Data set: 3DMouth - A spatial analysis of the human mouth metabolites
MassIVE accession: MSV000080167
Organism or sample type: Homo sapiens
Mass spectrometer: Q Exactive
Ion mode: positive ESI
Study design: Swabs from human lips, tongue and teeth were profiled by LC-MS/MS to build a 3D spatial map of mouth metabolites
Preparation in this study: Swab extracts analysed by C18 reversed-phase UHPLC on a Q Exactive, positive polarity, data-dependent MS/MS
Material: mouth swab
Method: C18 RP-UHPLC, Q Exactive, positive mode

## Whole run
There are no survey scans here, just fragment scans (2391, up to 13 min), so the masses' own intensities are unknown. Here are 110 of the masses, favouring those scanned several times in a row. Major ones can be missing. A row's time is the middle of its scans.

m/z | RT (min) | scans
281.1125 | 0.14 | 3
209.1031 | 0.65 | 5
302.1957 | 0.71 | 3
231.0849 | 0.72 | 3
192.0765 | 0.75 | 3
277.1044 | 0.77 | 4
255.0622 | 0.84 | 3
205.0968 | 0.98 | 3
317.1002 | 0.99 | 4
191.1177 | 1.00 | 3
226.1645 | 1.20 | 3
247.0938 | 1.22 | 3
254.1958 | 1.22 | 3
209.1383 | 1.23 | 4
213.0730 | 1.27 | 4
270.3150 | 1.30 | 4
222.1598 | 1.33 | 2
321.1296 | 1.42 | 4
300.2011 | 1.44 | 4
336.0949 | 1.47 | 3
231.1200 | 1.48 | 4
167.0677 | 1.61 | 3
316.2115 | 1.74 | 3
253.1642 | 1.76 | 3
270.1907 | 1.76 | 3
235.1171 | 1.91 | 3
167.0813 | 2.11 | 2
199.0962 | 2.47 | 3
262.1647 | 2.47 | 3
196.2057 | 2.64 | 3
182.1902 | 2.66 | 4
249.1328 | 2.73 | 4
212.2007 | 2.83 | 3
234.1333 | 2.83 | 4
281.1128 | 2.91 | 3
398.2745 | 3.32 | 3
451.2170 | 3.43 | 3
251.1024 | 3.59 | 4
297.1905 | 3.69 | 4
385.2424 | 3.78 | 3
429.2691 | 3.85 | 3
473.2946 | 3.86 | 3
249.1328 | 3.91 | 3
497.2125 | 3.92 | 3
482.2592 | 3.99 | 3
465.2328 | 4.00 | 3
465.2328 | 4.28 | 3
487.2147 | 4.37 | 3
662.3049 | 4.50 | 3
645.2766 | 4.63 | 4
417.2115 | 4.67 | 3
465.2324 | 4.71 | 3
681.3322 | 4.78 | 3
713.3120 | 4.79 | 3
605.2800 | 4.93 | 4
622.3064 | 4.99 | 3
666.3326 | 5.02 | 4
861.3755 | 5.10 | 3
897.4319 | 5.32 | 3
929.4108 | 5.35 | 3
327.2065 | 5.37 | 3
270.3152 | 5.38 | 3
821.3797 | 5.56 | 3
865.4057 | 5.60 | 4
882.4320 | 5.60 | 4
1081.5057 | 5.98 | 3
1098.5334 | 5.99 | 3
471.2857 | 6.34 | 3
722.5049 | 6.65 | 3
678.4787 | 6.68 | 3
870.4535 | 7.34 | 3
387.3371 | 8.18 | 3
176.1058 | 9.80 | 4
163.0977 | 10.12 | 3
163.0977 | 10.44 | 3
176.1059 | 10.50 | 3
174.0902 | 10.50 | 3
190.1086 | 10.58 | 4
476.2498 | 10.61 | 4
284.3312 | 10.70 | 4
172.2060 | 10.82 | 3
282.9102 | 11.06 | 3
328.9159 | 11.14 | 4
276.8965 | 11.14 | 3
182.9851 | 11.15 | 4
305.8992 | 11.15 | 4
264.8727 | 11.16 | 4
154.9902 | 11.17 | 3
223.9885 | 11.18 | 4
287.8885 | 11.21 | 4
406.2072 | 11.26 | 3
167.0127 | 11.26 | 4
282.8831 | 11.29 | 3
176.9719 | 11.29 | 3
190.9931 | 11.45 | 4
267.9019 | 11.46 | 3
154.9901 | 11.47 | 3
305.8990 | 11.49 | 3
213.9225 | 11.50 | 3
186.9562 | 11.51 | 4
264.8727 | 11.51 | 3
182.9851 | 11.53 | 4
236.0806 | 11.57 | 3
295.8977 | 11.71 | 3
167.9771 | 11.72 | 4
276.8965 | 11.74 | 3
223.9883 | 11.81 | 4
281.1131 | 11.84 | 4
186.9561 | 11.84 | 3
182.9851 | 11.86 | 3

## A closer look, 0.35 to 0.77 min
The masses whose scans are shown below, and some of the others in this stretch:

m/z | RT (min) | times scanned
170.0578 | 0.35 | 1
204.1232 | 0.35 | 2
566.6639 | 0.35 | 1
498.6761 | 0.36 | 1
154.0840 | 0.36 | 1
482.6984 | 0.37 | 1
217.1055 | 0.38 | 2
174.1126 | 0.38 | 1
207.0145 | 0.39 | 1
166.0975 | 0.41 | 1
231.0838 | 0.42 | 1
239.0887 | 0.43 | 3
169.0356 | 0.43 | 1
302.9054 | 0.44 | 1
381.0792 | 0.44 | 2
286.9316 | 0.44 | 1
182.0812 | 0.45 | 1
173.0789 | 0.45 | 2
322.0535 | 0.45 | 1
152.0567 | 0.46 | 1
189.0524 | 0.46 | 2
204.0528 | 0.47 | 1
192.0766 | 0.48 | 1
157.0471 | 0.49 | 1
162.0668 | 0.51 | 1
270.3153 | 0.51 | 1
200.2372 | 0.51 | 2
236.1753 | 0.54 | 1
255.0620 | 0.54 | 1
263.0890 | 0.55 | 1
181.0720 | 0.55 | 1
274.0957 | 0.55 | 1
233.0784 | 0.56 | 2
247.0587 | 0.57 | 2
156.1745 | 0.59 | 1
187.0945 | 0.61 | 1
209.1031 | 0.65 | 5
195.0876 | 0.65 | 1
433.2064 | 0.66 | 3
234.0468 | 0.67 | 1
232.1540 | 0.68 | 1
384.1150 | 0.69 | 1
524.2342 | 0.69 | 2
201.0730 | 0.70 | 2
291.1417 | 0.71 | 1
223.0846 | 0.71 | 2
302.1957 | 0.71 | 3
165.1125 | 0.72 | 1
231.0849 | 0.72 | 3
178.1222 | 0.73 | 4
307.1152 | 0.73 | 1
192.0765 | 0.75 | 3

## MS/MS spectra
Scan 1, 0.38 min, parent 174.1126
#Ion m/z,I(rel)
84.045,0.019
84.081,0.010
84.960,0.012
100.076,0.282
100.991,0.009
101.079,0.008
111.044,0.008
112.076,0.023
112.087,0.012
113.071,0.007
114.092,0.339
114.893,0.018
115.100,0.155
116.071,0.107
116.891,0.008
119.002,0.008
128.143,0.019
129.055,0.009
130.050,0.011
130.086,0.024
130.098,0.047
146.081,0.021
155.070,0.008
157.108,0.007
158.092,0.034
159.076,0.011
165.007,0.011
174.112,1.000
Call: Likely formula C8H15NO3 ([M+H]+, ion C8H16NO3+).
Peaks: 84.045 = C4H6NO+ (C4H10O2 lost); 100.076 = C5H10NO+ (C3H6O2 lost); 112.076 = C6H10NO+ (C2H6O2 lost); 114.092 = C6H12NO+ (C2H4O2 lost); 116.071 = C5H10NO2+ (C3H6O lost); 130.086 = C6H12NO2+ (C2H4O lost); 146.081 = C6H12NO3+ (C2H4 lost); 174.112 = precursor
Chance of each structure for C8H15NO3 [M+H]+: CC(=O)CC(C)NC(C)C(=O)O (0.13); other (0.87)

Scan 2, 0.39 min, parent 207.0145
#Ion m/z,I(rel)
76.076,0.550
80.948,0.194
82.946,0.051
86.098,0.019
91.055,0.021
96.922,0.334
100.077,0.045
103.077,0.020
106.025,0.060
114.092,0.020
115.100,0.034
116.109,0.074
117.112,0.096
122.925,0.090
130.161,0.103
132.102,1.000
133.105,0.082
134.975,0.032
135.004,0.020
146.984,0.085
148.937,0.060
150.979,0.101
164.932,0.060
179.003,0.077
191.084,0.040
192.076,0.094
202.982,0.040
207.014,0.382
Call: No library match. Formula: undetermined.

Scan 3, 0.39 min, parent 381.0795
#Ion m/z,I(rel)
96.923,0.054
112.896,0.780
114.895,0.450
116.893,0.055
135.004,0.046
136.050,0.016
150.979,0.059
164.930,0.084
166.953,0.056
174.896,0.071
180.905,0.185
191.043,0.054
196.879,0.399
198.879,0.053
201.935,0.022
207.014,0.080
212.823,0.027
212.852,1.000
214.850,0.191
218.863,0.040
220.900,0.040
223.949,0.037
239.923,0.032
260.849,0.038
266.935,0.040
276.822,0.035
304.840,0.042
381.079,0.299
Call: Reads as inorganic or metal-containing ion.

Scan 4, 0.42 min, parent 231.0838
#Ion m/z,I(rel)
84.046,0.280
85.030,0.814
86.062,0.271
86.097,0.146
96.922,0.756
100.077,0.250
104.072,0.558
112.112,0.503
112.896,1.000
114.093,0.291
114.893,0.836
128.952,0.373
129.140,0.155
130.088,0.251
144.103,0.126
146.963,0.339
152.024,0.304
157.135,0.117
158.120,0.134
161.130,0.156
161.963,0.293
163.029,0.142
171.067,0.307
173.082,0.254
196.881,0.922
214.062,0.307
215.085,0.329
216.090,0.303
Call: Tentative composition C9H12N4NaO2+. This ion alone may not settle the call.

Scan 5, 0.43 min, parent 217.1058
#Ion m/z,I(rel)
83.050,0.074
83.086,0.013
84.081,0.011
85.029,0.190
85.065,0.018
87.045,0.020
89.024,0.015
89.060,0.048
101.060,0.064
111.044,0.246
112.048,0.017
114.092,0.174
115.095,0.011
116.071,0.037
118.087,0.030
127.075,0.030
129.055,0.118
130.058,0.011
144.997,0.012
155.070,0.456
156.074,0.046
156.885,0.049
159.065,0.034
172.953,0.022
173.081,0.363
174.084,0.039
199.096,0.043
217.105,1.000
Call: The ion is C10H17O5+.
Peaks: 83.050 = C5H7O+; 85.029 = C4H5O2+; 87.045 = C4H7O2+; 89.060 = C4H9O2+; 101.060 = C5H9O2+; 111.044 = C6H7O2+; 127.075 = C7H11O2+ (C3H6O3 lost); 129.055 = C6H9O3+ (C4H8O2 lost); 159.065 = C7H11O4+ (C3H6O lost); 199.096 = C10H15O4+ (H2O lost); 217.105 = precursor

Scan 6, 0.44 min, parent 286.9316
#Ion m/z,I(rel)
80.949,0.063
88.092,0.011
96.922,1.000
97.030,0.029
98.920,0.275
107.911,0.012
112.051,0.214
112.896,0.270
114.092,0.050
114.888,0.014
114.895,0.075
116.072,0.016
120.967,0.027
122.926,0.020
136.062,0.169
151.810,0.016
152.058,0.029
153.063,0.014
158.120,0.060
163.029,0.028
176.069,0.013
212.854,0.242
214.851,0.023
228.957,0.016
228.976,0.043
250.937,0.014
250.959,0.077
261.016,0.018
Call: Reads as inorganic or metal-containing ion.

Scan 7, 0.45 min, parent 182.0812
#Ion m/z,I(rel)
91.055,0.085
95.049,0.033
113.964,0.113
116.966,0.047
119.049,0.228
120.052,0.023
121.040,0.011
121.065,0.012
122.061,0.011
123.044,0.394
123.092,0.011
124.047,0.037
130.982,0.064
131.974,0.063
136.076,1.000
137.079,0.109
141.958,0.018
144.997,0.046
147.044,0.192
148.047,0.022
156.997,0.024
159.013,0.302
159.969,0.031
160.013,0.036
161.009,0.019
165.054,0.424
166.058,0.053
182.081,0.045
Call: Likely Tyrosine, NC(Cc1ccc(O)cc1)C(=O)O (C9H11NO3, [M+H]+).
Peaks: 91.055 = C7H7+ benzyl/tropylium; 119.049 = C8H7O+ (CH5NO2 lost); 123.044 = C7H7O2+ (C2H5NO lost); 136.076 = C8H10NO+ tyrosine immonium; 147.044 = C9H7O2+ (H2O + NH3 lost); 165.054 = C9H9O3+ (NH3 lost); 182.081 = precursor
Chance of each structure for C9H11NO3 [M+H]+: Tyrosine, NC(Cc1ccc(O)cc1)C(=O)O (0.86); other (0.14)

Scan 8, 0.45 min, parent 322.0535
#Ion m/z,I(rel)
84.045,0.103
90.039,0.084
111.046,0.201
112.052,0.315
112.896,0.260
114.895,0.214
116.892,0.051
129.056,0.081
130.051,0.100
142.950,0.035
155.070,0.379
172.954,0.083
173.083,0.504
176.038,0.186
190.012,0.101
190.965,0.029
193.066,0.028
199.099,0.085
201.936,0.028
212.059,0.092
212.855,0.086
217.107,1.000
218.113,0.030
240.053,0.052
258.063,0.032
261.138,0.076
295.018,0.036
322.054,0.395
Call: Tentative composition C10H13KN5O5+.

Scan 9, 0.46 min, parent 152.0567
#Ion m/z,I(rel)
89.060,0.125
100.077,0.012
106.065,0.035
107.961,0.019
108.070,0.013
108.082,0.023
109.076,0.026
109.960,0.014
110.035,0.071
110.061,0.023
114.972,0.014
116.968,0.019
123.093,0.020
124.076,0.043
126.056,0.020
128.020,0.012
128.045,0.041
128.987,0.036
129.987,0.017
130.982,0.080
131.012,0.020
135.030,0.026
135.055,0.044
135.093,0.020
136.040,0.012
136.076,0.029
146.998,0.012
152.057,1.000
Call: The ion is C5H6N5O+.

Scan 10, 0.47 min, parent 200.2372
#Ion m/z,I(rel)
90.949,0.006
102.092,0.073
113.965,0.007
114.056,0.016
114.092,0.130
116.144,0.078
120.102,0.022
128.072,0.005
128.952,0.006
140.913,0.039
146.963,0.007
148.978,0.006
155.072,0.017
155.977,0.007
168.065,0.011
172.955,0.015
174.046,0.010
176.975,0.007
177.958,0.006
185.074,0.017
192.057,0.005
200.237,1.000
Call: Tentative composition C13H30N+.

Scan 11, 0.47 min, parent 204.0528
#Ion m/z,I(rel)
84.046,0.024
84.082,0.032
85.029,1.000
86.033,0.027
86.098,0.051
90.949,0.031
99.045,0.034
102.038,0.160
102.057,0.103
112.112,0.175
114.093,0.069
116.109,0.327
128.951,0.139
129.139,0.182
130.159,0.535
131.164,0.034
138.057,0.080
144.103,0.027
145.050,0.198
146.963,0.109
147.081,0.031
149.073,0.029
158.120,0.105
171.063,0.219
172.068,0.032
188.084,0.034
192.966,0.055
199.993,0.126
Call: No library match. Formula: undetermined. By mass alone: 102.057 C4H8NO2+, 85.029 C4H5O2+.

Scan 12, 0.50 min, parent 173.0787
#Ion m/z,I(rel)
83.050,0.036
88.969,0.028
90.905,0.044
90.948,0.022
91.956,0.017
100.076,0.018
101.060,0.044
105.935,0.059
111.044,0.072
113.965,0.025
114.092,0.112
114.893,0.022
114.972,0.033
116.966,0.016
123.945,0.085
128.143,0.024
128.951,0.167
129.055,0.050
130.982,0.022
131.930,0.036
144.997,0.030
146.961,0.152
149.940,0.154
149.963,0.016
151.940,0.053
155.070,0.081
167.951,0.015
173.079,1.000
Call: Reads as inorganic or metal-containing ion. A better scan would help confirm this.

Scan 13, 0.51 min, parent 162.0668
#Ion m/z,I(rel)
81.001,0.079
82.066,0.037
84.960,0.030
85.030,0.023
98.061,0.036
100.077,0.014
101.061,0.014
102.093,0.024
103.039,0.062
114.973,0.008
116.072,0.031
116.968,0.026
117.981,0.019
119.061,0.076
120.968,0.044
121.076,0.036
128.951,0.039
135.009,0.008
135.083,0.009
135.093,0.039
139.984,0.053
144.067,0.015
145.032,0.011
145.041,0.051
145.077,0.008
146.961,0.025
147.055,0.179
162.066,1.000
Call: Likely formula C8H7N3O ([M+H]+, ion C8H8N3O+).

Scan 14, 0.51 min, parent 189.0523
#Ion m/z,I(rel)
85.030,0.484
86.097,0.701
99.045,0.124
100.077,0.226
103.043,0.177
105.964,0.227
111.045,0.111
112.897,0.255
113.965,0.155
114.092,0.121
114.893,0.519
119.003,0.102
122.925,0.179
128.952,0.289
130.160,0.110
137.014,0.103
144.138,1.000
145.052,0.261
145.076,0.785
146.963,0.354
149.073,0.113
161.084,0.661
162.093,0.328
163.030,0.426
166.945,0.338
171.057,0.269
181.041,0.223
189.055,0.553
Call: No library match. Formula: undetermined. By mass alone: 85.030 C4H5O2+.

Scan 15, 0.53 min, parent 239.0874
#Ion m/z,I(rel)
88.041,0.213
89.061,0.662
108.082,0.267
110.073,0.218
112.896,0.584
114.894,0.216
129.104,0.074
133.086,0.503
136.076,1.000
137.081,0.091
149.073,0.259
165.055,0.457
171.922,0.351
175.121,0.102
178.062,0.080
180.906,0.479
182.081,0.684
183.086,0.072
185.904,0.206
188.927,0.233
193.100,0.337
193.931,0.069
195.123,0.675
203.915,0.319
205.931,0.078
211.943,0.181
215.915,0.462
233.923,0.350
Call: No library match. Formula: undetermined. By mass alone: 108.082 C7H10N+, 88.041 C3H6NO2+.

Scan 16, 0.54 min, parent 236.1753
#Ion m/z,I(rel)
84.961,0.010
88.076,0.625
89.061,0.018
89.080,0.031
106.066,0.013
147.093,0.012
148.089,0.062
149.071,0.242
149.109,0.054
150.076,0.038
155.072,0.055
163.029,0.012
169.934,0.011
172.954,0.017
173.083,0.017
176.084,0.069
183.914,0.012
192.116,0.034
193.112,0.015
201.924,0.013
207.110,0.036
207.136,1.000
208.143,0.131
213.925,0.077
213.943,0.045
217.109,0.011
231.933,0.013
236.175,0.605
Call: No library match. Ranked ion formulas (unconfirmed): C13H22N3O+, score 0.49. Neutral losses: C2H4 to 208.143. By mass alone: 88.076 C4H10NO+.

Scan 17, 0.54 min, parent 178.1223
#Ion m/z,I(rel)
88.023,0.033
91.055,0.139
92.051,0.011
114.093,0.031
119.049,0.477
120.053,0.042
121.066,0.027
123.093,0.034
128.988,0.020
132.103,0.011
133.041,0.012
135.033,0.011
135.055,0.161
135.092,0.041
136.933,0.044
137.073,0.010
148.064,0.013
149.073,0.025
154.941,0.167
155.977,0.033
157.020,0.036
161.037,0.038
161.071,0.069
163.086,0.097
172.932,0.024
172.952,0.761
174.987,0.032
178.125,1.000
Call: Tentative composition C11H16NO+.

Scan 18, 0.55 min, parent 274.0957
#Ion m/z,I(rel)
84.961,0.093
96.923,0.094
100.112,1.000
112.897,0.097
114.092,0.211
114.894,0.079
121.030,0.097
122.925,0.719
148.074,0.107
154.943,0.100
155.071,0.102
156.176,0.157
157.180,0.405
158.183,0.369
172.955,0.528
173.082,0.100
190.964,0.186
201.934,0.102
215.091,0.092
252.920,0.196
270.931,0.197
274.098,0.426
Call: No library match. Formula: undetermined. By mass alone: 100.112 C6H14N+.

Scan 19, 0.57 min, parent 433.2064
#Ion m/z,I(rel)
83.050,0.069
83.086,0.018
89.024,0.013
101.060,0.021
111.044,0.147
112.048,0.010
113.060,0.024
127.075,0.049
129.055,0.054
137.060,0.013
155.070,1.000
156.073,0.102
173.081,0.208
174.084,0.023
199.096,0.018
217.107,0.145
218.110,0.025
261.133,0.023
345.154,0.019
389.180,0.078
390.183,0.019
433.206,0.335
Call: Tentatively 1,4,7,14,17,20-hexaoxacyclohexacosane-8,13,21,26-tetrone, O=C1CCCCC(=O)OCCOCCOC(=O)CCCCC(=O)OCCOCCO1 (C20H32O10, [M+H]+).
Peaks: 83.050 = C5H7O+; 111.044 = C6H7O2+; 127.075 = C7H11O2+; 129.055 = C6H9O3+; 217.107 = C10H17O5+; 389.180 = C18H29O9+ (C2H4O lost); 433.206 = precursor
Chance of each structure for C20H32O10 [M+H]+: 1,4,7,14,17,20-hexaoxacyclohexacosane-8,13,21,26-tetrone, O=C1CCCCC(=O)OCCOCCOC(=O)CCCCC(=O)OCCOCCO1 (0.67); other (0.33)

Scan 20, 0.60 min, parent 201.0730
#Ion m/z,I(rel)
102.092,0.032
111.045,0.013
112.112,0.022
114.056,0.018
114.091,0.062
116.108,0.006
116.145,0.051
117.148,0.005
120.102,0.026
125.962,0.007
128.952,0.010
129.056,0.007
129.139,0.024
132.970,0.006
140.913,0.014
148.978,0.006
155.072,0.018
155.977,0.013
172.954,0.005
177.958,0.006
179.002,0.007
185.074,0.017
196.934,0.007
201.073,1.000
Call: Tentative composition C7H14NaO5+. This spectrum alone may not be enough to confirm it.

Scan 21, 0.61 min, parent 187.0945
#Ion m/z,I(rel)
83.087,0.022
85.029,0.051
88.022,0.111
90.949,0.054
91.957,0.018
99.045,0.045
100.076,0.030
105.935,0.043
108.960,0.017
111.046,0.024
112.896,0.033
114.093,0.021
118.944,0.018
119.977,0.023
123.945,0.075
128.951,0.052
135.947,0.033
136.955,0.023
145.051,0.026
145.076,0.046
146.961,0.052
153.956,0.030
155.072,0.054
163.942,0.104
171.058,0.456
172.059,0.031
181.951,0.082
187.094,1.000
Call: Reads as inorganic or metal-containing ion. A better scan would help confirm this.

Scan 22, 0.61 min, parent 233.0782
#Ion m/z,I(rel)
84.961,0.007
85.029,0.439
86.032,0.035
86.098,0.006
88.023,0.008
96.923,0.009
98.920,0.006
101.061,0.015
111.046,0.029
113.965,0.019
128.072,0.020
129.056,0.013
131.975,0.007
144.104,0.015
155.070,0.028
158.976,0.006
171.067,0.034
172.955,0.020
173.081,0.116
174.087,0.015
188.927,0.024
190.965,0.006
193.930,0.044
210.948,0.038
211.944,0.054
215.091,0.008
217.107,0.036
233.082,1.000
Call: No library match. Formula: undetermined. By mass alone: 111.046 C6H7O2+, 85.029 C4H5O2+.

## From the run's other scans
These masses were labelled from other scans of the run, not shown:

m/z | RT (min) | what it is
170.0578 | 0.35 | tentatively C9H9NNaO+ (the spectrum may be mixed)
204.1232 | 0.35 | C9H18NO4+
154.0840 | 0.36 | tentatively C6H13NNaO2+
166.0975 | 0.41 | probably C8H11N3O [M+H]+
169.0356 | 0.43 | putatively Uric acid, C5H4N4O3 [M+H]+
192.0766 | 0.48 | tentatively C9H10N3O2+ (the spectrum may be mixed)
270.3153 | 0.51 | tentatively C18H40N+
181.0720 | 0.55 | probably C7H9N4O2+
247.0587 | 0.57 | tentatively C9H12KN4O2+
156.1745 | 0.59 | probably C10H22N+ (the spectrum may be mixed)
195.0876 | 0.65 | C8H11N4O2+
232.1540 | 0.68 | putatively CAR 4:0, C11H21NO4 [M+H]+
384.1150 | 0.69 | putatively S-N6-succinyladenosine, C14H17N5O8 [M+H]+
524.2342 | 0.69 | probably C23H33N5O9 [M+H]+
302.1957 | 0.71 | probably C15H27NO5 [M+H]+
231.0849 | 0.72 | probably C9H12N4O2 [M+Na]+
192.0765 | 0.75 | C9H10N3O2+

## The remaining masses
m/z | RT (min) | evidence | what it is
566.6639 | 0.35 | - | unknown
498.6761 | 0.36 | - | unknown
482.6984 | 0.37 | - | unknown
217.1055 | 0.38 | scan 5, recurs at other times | C10H17O5+ (perhaps background, or a peak's tail)
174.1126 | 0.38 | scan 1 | probably C8H15NO3 [M+H]+
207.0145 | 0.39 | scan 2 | unknown
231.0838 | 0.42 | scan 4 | tentatively C9H12N4NaO2+
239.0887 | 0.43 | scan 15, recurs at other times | unknown (perhaps background, or a peak's tail)
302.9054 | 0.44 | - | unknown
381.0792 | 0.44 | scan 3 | probably an inorganic or metal-containing ion
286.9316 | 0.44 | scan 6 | probably an inorganic or metal-containing ion
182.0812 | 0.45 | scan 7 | likely Tyrosine, C9H11NO3 [M+H]+
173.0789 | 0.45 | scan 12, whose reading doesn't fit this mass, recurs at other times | unknown (perhaps background, or a peak's tail)
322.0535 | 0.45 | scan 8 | tentatively C10H13KN5O5+
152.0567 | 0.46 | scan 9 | probably C5H6N5O+
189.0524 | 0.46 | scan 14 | unknown
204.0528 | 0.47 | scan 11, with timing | probably [M+K]+ of the molecule that gives 166.0975 (C8H11N3O)
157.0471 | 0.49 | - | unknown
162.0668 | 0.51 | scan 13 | probably C8H7N3O [M+H]+
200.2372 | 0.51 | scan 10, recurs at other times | tentatively C13H30N+ (perhaps background, or a peak's tail)
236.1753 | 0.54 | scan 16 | unknown
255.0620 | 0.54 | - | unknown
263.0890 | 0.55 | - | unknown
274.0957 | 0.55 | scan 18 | unknown
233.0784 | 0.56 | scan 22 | unknown
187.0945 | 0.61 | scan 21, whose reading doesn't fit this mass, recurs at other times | unknown (perhaps background, or a peak's tail)
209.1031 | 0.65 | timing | probably [M+H]+ of the molecule that gives 231.0849 (C9H12N4O2)
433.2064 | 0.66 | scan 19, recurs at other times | tentatively 1,4,7,14,17,20-hexaoxacyclohexacosane-8,13,21,26-tetrone, C20H32O10 [M+H]+, usually a lab contaminant (perhaps background, or a peak's tail)
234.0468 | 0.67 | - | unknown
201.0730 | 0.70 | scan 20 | tentatively C7H14NaO5+
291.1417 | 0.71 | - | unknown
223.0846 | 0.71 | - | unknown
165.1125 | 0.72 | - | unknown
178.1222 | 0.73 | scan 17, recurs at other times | tentatively C11H16NO+ (perhaps background, or a peak's tail)
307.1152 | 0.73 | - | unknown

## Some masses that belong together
- At 0.41 min, 2 masses probably come from one molecule, C8H11N3O: 166.0975 [M+H]+ and 204.0528 [M+K]+.
- At 0.72 min, 2 masses probably come from one molecule, C9H12N4O2: 231.0849 [M+Na]+ and 209.1031 [M+H]+.